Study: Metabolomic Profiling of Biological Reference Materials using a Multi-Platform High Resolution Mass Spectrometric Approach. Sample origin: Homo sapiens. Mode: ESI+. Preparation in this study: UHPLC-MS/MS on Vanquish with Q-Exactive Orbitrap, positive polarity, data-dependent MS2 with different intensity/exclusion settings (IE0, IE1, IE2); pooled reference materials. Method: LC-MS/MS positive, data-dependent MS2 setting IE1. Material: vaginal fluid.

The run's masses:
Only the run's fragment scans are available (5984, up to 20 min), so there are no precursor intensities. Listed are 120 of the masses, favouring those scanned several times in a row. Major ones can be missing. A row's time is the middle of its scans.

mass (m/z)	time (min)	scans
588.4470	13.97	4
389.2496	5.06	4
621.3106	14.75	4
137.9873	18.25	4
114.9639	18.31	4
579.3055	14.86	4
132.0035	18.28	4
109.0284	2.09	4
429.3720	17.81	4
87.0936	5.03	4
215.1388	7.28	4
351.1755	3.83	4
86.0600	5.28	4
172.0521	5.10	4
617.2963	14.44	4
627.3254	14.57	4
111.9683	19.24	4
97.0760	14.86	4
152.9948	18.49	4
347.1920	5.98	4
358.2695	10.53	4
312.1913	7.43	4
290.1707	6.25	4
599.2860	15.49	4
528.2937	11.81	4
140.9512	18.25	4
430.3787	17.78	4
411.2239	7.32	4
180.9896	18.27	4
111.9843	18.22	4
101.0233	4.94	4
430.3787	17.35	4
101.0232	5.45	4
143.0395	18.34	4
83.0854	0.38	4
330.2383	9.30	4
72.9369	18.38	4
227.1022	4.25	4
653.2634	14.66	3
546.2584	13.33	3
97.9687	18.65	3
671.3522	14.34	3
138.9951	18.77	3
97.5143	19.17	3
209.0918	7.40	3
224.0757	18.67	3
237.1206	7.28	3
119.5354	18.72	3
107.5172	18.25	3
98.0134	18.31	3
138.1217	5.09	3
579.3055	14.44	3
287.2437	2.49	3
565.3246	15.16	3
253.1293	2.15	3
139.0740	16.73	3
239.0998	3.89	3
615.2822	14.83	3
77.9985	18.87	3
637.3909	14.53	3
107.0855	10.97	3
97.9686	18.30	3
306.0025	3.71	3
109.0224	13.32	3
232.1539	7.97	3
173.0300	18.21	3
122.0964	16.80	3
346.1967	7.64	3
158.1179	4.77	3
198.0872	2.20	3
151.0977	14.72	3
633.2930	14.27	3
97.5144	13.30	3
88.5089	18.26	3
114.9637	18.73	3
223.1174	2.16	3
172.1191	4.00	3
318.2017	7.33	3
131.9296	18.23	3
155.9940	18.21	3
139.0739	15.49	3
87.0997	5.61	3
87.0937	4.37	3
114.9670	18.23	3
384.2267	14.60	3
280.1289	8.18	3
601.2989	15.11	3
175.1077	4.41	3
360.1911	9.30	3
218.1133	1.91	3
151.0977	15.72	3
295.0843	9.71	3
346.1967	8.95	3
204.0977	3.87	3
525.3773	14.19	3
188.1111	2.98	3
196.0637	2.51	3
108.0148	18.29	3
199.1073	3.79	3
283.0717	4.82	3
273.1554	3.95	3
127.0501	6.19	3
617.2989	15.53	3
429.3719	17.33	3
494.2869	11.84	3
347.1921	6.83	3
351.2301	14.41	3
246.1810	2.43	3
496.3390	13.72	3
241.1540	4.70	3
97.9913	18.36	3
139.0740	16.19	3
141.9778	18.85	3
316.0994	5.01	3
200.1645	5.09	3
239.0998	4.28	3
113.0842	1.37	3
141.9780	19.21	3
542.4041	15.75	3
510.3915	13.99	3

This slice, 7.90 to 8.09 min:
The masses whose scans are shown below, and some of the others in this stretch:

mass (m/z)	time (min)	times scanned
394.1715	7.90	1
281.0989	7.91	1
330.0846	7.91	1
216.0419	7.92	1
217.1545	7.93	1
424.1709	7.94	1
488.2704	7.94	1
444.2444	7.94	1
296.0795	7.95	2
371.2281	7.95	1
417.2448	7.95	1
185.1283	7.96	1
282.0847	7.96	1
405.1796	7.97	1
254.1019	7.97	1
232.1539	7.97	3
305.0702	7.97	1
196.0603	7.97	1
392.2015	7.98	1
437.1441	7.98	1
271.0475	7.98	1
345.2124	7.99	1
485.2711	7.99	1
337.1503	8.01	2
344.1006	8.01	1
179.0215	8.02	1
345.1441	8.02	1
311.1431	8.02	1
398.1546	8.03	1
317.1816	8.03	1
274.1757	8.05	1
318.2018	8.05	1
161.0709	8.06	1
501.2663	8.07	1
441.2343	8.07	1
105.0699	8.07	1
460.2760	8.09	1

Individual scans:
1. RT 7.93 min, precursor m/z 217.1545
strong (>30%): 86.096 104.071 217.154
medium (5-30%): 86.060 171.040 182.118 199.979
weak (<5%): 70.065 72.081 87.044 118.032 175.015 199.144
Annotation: Ion C10H21N2O3+, likely [M+H]+ of C10H20N2O3; structure open.
Annotated peaks:
  m/z 86.060 C4H8NO+
  m/z 86.096 C5H12N+
  m/z 87.044 C4H7O2+
  m/z 104.071 C4H10NO2+
  m/z 182.118 C10H16NO2+ (loss of H2O + NH3)
  m/z 199.144 C10H19N2O2+ (loss of H2O)
  m/z 217.154 C10H21N2O3+ (precursor)

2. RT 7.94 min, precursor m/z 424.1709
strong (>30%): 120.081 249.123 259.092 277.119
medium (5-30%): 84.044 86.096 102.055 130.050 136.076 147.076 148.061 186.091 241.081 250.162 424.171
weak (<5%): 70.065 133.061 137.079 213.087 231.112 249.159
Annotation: [M+H]+ of C19H25N3O8; a weak lead is Phe-Glu-Glu, NC(Cc1ccccc1)C(=O)NC(CCC(=O)O)C(=O)NC(CCC(=O)O)C(=O)O or something close to it.
Structure candidates for C19H25N3O8 [M+H]+, most likely first:
  Phe-Glu-Glu, NC(Cc1ccccc1)C(=O)NC(CCC(=O)O)C(=O)NC(CCC(=O)O)C(=O)O, p=35%
  other, p=65%
Annotated peaks:
  m/z 84.044 C4H6NO+
  m/z 86.096 C5H12N+
  m/z 102.055 C4H8NO2+
  m/z 120.081 C8H10N+
  m/z 130.050 C5H8NO3+
  m/z 136.076 C8H10NO+
  m/z 147.076 C5H11N2O3+
  m/z 148.061 C5H10NO4+
  m/z 186.091 C12H12NO+
  m/z 241.081 C10H13N2O5+
  m/z 249.123 C13H17N2O3+
  m/z 249.159 C14H21N2O2+
  m/z 259.092 C10H15N2O6+
  m/z 424.171 C19H26N3O8+ (precursor)

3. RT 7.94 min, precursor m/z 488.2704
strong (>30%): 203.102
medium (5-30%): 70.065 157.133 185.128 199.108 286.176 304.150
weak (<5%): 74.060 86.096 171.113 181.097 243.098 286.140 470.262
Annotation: Ion C21H38N5O8+, likely [M+H]+ of C21H37N5O8; structure open.
Annotated peaks:
  m/z 70.065 C4H8N+
  m/z 86.096 C5H12N+
  m/z 157.133 C8H17N2O+
  m/z 185.128 C9H17N2O2+
  m/z 199.108 C9H15N2O3+
  m/z 203.102 C8H15N2O4+
  m/z 286.140 C12H20N3O5+
  m/z 286.176 C13H24N3O4+
  m/z 304.150 C12H22N3O6+
  m/z 470.262 C21H36N5O7+ (loss of H2O)

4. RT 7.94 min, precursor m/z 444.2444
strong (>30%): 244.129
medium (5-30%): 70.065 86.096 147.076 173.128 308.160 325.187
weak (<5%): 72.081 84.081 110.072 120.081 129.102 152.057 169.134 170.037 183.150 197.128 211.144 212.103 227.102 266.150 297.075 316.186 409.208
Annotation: Ion C19H34N5O7+, likely [M+H]+ of C19H33N5O7; structure open.
Annotated peaks:
  m/z 70.065 C4H8N+
  m/z 86.096 C5H12N+
  m/z 110.072 C5H8N3+
  m/z 129.102 C6H13N2O+
  m/z 147.076 C5H11N2O3+
  m/z 173.128 C8H17N2O2+
  m/z 197.128 C10H17N2O2+
  m/z 212.103 C9H14N3O3+
  m/z 244.129 C10H18N3O4+
  m/z 308.160 C15H22N3O4+
  m/z 325.187 C15H25N4O4+
  m/z 409.208 C19H29N4O6+ (loss of H2O + NH3)

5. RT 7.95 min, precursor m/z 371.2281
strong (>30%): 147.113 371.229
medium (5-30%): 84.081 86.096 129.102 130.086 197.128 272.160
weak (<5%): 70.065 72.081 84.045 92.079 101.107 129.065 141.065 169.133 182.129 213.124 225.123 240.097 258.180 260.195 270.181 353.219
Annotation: Composition C17H31N4O5+; not identified further.
Structure candidates, most likely first:
  Pyroglutamylisoleucyllysine, CCC(C)C(NC(=O)C1CCC(=O)N1)C(=O)NC(CCCCN)C(=O)O as [M+H]+, p=21%
  PyroGlu-Leu-Lys, CC(C)CC(NC(=O)C1CCC(=O)N1)C(=O)NC(CCCCN)C(=O)O as [M+H]+, p=7%
  glutamylisoleucyllysine, CCC(C)C(NC(=O)C(N)CCC(=O)O)C(=O)NC(CCCCN)C(=O)O as [M+H-H2O]+, p=4%
  glutamylleucyllysine, CC(C)CC(NC(=O)C(N)CCC(=O)O)C(=O)NC(CCCCN)C(=O)O as [M+H-H2O]+, p=4%
  other, p=64%
Annotated peaks:
  m/z 70.065 C4H8N+
  m/z 72.081 C4H10N+
  m/z 84.081 C5H10N+
  m/z 86.096 C5H12N+
  m/z 129.102 C6H13N2O+
  m/z 130.086 C6H12NO2+
  m/z 147.113 C6H15N2O2+
  m/z 169.133 C9H17N2O+
  m/z 197.128 C10H17N2O2+
  m/z 272.160 C12H22N3O4+ (loss of C5H9NO)
  m/z 371.229 C17H31N4O5+ (precursor)

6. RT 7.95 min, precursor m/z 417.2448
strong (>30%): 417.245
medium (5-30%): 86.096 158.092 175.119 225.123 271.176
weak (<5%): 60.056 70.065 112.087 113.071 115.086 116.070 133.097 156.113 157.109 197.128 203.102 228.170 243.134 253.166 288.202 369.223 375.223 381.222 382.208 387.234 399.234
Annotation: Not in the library, but it fragments like isoleucylarginine (CCC(C)C(N)C(=O)NC(CCCN=C(N)N)C(=O)O) offset by +129.0426 = +C5H7NO3. Formula C17H32N6O6, [M+H]+. Treat the relationship as a lead only.
Annotated peaks:
  m/z 70.065 C4H8N+
  m/z 86.096 C5H12N+
  m/z 112.087 C5H10N3+
  m/z 113.071 C5H9N2O+
  m/z 115.086 C5H11N2O+
  m/z 116.070 C5H10NO2+
  m/z 133.097 C5H13N2O2+
  m/z 156.113 C7H14N3O+
  m/z 157.109 C6H13N4O+
  m/z 158.092 C6H12N3O2+
  m/z 175.119 C6H15N4O2+
  m/z 228.170 C11H22N3O2+
  m/z 253.166 C12H21N4O2+
  m/z 271.176 C12H23N4O3+
  m/z 288.202 C12H26N5O3+
  m/z 382.208 C17H28N5O5+ (loss of H2O + NH3)
  m/z 399.234 C17H31N6O5+ (loss of H2O)
  m/z 417.245 C17H33N6O6+ (precursor)

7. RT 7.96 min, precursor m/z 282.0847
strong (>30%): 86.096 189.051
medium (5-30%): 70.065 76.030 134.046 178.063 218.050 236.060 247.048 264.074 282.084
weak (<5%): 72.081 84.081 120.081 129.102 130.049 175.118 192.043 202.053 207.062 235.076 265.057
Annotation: Tentative composition C13H13N3NaO3+.
Annotated peaks:
  m/z 70.065 C4H8N+
  m/z 178.063 C11H9NNa+
  m/z 189.051 C7H8N3NaO2+•
  m/z 264.074 C13H11N3NaO2+ (loss of H2O)
  m/z 265.057 C13H10N2NaO3+ (loss of NH3)
  m/z 282.084 C13H13N3NaO3+ (precursor)

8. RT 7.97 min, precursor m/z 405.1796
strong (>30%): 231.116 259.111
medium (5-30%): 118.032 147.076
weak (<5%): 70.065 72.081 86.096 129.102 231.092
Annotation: Tentative composition C16H29N4O6S+.
Annotated peaks:
  m/z 70.065 C4H8N+
  m/z 86.096 C5H12N+
  m/z 118.032 C4H8NOS+
  m/z 147.076 C5H11N2O3+
  m/z 231.116 C10H19N2O2S+
  m/z 259.111 C11H19N2O3S+

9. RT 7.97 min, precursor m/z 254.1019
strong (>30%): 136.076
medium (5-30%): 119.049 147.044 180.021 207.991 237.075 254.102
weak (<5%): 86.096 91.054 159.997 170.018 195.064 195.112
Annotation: [M+H]+ of C12H15NO5; best candidate, uncertain: N-Lactoyl-tyrosine (N-Lac-Tyr), CC(O)C(=O)NC(Cc1ccc(O)cc1)C(=O)O.
Structure candidates for C12H15NO5 [M+H]+, most likely first:
  N-Lactoyl-tyrosine (N-Lac-Tyr), CC(O)C(=O)NC(Cc1ccc(O)cc1)C(=O)O, p=63%
  other, p=37%
Annotated peaks:
  m/z 119.049 C8H7O+
  m/z 136.076 C8H10NO+
  m/z 147.044 C9H7O2+
  m/z 237.075 C12H13O5+ (loss of NH3)
  m/z 254.102 C12H16NO5+ (precursor)

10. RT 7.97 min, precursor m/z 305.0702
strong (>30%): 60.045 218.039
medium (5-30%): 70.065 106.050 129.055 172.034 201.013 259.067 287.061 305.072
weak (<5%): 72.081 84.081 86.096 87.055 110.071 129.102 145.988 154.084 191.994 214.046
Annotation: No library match. No confident formula. Fragments with one fitting formula: 129.055 C6H9O3+, 70.065 C4H8N+, 60.045 C2H6NO+.

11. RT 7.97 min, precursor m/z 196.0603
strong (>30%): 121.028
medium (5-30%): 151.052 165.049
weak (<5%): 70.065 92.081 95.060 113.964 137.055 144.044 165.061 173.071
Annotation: Composition C9H10NO4+; not identified further.
Annotated peaks:
  m/z 121.028 C7H5O2+ (loss of C2H5NO2)

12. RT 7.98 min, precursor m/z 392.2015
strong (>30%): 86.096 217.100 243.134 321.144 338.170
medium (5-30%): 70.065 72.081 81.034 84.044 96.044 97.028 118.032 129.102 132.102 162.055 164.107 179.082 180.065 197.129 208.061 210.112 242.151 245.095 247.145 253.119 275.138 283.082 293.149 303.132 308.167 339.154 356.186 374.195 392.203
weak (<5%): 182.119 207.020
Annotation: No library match. No confident formula. Losses from the precursor: 3 H2O to 338.170. Fragments with one fitting formula: 164.107 C10H14NO+, 132.102 C6H14NO2+, 129.102 C6H13N2O+, 97.028 C5H5O2+, 96.044 C5H6NO+, 86.096 C5H12N+, 84.044 C4H6NO+, 81.034 C5H5O+, 72.081 C4H10N+, 70.065 C4H8N+. Often a marker: 86.096 (leucine or isoleucine immonium), 70.065 (proline immonium); isomers are possible.

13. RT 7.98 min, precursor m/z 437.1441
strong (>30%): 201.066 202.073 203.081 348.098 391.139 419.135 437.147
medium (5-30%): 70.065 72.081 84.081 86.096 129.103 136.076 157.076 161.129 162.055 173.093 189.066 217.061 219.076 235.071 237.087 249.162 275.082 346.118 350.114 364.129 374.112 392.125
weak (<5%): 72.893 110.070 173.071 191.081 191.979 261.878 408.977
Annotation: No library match. Candidate ion formulas, none certain: C22H21N4O6+, score 0.27. Losses from the precursor: CH2O2 to 391.139. Fragments with one fitting formula: 161.129 C7H17N2O2+, 157.076 C10H9N2+, 136.076 C8H10NO+, 129.103 C6H13N2O+, 86.096 C5H12N+, 84.081 C5H10N+, 72.081 C4H10N+, 70.065 C4H8N+. Often a marker: 70.065 (proline immonium); isomers are possible.

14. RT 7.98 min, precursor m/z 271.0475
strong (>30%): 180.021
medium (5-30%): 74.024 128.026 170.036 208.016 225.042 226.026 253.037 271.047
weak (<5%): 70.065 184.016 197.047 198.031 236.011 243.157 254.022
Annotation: Ion C11H12ClN2O4+, likely [M+H]+ of C11H11ClN2O4; structure open.
Structure candidates for C11H11ClN2O4 [M+H]+, most likely first:
  NC(CC(=O)c1ccc(Cl)cc1NC=O)C(=O)O (in silico), p=17%
  NC(CC1(O)C(=O)Nc2cccc(Cl)c21)C(=O)O, p=4%
  other, p=79%
Annotated peaks:
  m/z 74.024 C2H4NO2+
  m/z 128.026 C6H7ClN+
  m/z 170.036 C8H9ClNO+
  m/z 180.021 C9H7ClNO+ (loss of C2H5NO3)
  m/z 208.016 C10H7ClNO2+ (loss of CH5NO2)
  m/z 225.042 C10H10ClN2O2+ (loss of CH2O2)
  m/z 226.026 C10H9ClNO3+ (loss of CH3NO)
  m/z 236.011 C11H7ClNO3+ (loss of H2O + NH3)
  m/z 253.037 C11H10ClN2O3+ (loss of H2O)
  m/z 271.047 C11H12ClN2O4+ (precursor)

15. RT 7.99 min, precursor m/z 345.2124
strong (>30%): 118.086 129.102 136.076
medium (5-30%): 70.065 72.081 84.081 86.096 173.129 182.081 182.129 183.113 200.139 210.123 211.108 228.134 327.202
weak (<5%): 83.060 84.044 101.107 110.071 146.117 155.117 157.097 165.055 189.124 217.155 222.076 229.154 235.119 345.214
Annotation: Ion C15H29N4O5+, likely [M+H]+ of C15H28N4O5; structure open.
Structure candidates for C15H28N4O5 [M+H]+, most likely first:
  Gln-Val-Val, CC(C)C(NC(=O)C(NC(=O)C(N)CCC(N)=O)C(C)C)C(=O)O, p=10%
  other, p=90%
Annotated peaks:
  m/z 70.065 C4H8N+
  m/z 72.081 C4H10N+
  m/z 84.081 C5H10N+
  m/z 86.096 C5H12N+
  m/z 118.086 C5H12NO2+
  m/z 129.102 C6H13N2O+
  m/z 136.076 C8H10NO+
  m/z 173.129 C8H17N2O2+
  m/z 182.081 C9H12NO3+
  m/z 182.129 C9H16N3O+
  m/z 183.113 C9H15N2O2+
  m/z 200.139 C9H18N3O2+
  m/z 210.123 C10H16N3O2+
  m/z 211.108 C10H15N2O3+
  m/z 228.134 C10H18N3O3+
  m/z 327.202 C15H27N4O4+ (loss of H2O)
  m/z 345.214 C15H29N4O5+ (precursor)

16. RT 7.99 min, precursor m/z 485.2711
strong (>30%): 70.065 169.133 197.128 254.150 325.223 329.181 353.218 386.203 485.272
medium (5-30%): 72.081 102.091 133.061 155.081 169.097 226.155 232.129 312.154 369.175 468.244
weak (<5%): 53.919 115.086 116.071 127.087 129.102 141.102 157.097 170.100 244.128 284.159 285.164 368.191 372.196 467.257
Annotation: Ion C21H37N6O7+, likely [M+H]+ of C21H36N6O7; structure open.
Annotated peaks:
  m/z 70.065 C4H8N+
  m/z 72.081 C4H10N+
  m/z 102.091 C5H12NO+
  m/z 116.071 C5H10NO2+
  m/z 133.061 C4H9N2O3+
  m/z 155.081 C7H11N2O2+
  m/z 169.097 C8H13N2O2+
  m/z 169.133 C9H17N2O+
  m/z 197.128 C10H17N2O2+
  m/z 226.155 C11H20N3O2+
  m/z 232.129 C9H18N3O4+
  m/z 254.150 C12H20N3O3+
  m/z 312.154 C14H22N3O5+
  m/z 329.181 C14H25N4O5+
  m/z 353.218 C17H29N4O4+
  m/z 386.203 C16H28N5O6+ (loss of C5H9NO)
  m/z 468.244 C21H34N5O7+ (loss of NH3)
  m/z 485.272 C21H37N6O7+ (precursor)

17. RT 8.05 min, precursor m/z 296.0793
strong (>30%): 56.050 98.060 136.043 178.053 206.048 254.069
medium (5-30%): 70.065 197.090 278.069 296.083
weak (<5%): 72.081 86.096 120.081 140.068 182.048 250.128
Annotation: Tentative composition C10H18NO7S+.
Annotated peaks:
  m/z 56.050 C3H6N+
  m/z 70.065 C4H8N+
  m/z 86.096 C5H12N+
  m/z 98.060 C5H8NO+
  m/z 120.081 C8H10N+
  m/z 136.043 C4H10NO2S+
  m/z 178.053 C6H12NO3S+
  m/z 182.048 C5H12NO4S+
  m/z 206.048 C7H12NO4S+ (loss of C3H6O3)
  m/z 254.069 C8H16NO6S+ (loss of C2H2O)
  m/z 278.069 C10H16NO6S+ (loss of H2O)
  m/z 296.083 C10H18NO7S+ (precursor)

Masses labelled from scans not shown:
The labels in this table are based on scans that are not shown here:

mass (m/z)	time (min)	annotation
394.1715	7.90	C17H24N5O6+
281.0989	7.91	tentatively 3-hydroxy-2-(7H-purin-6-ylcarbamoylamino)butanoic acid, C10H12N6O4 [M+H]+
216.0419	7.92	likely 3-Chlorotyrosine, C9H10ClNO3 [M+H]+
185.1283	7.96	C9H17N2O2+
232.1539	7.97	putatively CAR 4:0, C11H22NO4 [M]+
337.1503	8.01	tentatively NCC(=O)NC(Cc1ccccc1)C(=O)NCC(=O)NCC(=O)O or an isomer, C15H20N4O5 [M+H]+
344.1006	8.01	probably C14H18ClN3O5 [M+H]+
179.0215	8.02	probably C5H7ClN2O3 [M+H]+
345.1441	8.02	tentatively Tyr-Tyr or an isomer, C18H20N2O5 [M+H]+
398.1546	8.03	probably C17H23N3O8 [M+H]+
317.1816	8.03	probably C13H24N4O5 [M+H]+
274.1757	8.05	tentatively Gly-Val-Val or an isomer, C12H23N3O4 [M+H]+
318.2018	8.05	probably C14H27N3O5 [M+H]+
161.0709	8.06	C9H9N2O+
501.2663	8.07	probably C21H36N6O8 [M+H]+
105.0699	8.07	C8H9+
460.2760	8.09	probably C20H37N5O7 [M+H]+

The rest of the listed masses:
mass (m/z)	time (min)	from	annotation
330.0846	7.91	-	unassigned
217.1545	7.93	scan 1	probably C10H20N2O3 [M+H]+
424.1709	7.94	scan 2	tentatively Phe-Glu-Glu or an isomer, C19H25N3O8 [M+H]+
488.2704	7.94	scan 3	probably C21H37N5O8 [M+H]+
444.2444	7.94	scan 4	probably C19H33N5O7 [M+H]+
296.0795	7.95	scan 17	tentatively C10H18NO7S+
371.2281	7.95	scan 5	C17H31N4O5+
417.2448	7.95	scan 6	probably C17H32N6O6 [M+H]+
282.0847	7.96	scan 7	tentatively C13H13N3NaO3+
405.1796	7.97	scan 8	tentatively C16H29N4O6S+
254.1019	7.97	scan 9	tentatively N-Lactoyl-tyrosine (N-Lac-Tyr), C12H15NO5 [M+H]+
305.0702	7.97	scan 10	unassigned
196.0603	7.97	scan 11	C9H10NO4+
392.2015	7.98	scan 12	unassigned
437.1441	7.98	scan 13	unassigned
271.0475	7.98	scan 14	probably C11H11ClN2O4 [M+H]+
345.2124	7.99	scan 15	probably C15H28N4O5 [M+H]+
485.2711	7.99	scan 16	probably C21H36N6O7 [M+H]+
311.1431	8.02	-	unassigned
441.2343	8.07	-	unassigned